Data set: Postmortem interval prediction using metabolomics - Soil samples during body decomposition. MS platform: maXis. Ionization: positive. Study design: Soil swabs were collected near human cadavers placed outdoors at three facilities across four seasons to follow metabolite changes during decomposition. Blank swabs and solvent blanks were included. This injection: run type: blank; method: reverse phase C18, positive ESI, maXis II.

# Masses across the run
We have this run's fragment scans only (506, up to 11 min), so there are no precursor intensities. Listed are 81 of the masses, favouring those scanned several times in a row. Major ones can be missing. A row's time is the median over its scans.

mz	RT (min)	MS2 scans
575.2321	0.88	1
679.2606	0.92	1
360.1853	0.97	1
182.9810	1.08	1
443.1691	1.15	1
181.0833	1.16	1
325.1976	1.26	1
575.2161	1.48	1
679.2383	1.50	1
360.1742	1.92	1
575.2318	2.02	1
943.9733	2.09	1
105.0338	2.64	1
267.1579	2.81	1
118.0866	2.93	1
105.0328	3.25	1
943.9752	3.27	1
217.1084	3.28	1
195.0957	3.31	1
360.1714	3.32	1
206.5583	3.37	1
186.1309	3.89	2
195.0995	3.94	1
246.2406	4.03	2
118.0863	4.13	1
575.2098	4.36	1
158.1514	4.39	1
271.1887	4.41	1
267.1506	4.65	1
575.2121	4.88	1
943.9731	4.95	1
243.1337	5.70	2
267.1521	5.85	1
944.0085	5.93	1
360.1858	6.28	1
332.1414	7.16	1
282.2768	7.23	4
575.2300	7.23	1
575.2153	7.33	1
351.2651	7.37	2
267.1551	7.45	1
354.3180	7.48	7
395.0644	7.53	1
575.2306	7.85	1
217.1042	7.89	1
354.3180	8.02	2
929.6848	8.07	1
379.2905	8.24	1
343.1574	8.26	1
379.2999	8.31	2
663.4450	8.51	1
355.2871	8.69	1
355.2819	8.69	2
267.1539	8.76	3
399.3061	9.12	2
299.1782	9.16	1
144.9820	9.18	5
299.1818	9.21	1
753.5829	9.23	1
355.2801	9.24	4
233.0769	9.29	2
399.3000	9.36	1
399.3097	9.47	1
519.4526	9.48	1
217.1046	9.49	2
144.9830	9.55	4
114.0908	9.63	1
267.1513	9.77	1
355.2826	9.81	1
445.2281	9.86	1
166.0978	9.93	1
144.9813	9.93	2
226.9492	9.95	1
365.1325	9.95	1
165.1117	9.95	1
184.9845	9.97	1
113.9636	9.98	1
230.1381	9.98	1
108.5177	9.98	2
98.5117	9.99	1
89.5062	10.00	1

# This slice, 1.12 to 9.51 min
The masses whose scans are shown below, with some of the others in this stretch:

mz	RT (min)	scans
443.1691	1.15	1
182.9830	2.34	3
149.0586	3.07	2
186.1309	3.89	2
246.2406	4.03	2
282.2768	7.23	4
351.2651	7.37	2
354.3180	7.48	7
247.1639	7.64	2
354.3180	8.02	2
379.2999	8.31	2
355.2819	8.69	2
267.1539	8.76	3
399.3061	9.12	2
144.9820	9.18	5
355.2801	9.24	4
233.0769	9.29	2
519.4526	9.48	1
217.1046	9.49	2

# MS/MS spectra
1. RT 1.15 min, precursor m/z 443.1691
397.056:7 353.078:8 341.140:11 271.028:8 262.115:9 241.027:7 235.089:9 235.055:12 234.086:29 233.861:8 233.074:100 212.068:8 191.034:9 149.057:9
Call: Best ion formula, uncertain: C22H28NaO8+. This ion alone may not settle the call. Some main peaks are unassigned, so the spectrum may be mixed.

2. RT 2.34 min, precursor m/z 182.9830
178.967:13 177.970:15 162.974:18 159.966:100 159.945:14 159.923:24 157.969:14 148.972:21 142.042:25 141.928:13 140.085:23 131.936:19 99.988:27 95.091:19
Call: Reads as inorganic or metal-containing ion. A better scan would help confirm this.

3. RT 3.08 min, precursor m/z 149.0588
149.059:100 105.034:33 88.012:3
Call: Composition C9H9O2+; not identified further. A better scan would help confirm this.
Chance of each structure:
- Cinnamic acid, O=C(O)C=Cc1ccccc1 as [M+H]+ 0.21
- Vinyl benzoate, C=COC(=O)c1ccccc1 as [M+H]+ 0.07
- 2-Hydroxyethyl benzoate, O=C(OCCO)c1ccccc1 as [M+H-H2O]+ 0.05
- 2-phenyl-1,3-dioxolan-2-ol, OC1(c2ccccc2)OCCO1 as [M+H-H2O]+ 0.03
- not listed 0.64
Annotated peaks:
- m/z 149.059 C9H9O2+ precursor
- m/z 105.034 C7H5O+ loss of C2H4O

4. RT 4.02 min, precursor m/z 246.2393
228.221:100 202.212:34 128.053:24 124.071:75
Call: Best ion formula, uncertain: C14H32NO2+. A better scan would help confirm this.

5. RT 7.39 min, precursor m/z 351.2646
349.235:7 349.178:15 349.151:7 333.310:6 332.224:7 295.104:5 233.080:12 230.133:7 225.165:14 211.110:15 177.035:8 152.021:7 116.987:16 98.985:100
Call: Candidate ion formulas, none certain: C18H40O4P+ 0.18. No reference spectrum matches.

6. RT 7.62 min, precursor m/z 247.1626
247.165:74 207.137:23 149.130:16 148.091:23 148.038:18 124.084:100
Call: Best ion formula, uncertain: C12H19N6+. A better scan would help confirm this. Some main peaks are unassigned, so the spectrum may be mixed.

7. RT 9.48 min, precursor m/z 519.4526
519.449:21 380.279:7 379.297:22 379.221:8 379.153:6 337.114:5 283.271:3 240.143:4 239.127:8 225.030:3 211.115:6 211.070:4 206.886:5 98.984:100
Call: Best ion formula, uncertain: C30H64O4P+. Class: Organic phosphoric acids and derivatives.
Chance of each structure for C30H63O4P [M+H]+:
- tris-decyl phosphate, CCCCCCCCCCOP(=O)(OCCCCCCCCCC)OCCCCCCCCCC 0.46
- not listed 0.54
Annotated peaks:
- m/z 519.449 C30H64O4P+ precursor
- m/z 379.297 C20H44O4P+ loss of C10H20
- m/z 98.984 H4O4P+

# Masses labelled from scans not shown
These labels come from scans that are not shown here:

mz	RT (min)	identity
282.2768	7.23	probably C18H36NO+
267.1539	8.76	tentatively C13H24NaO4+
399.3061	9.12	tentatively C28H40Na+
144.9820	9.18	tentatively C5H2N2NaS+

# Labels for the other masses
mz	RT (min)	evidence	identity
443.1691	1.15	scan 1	tentatively C22H28NaO8+ (the spectrum may be mixed)
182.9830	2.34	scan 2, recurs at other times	probably an inorganic or metal-containing ion (perhaps background, or a peak's tail)
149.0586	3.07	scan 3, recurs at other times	probably C9H9O2+ (perhaps background, or a peak's tail)
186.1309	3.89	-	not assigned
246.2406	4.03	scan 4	tentatively C14H32NO2+
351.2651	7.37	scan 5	not assigned
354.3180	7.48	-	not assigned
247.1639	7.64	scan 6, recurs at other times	tentatively C12H19N6+ (the spectrum may be mixed) (perhaps background, or a peak's tail)
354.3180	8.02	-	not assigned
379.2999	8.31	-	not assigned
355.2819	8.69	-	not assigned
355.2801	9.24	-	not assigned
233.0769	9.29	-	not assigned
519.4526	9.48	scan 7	tentatively C30H64O4P+
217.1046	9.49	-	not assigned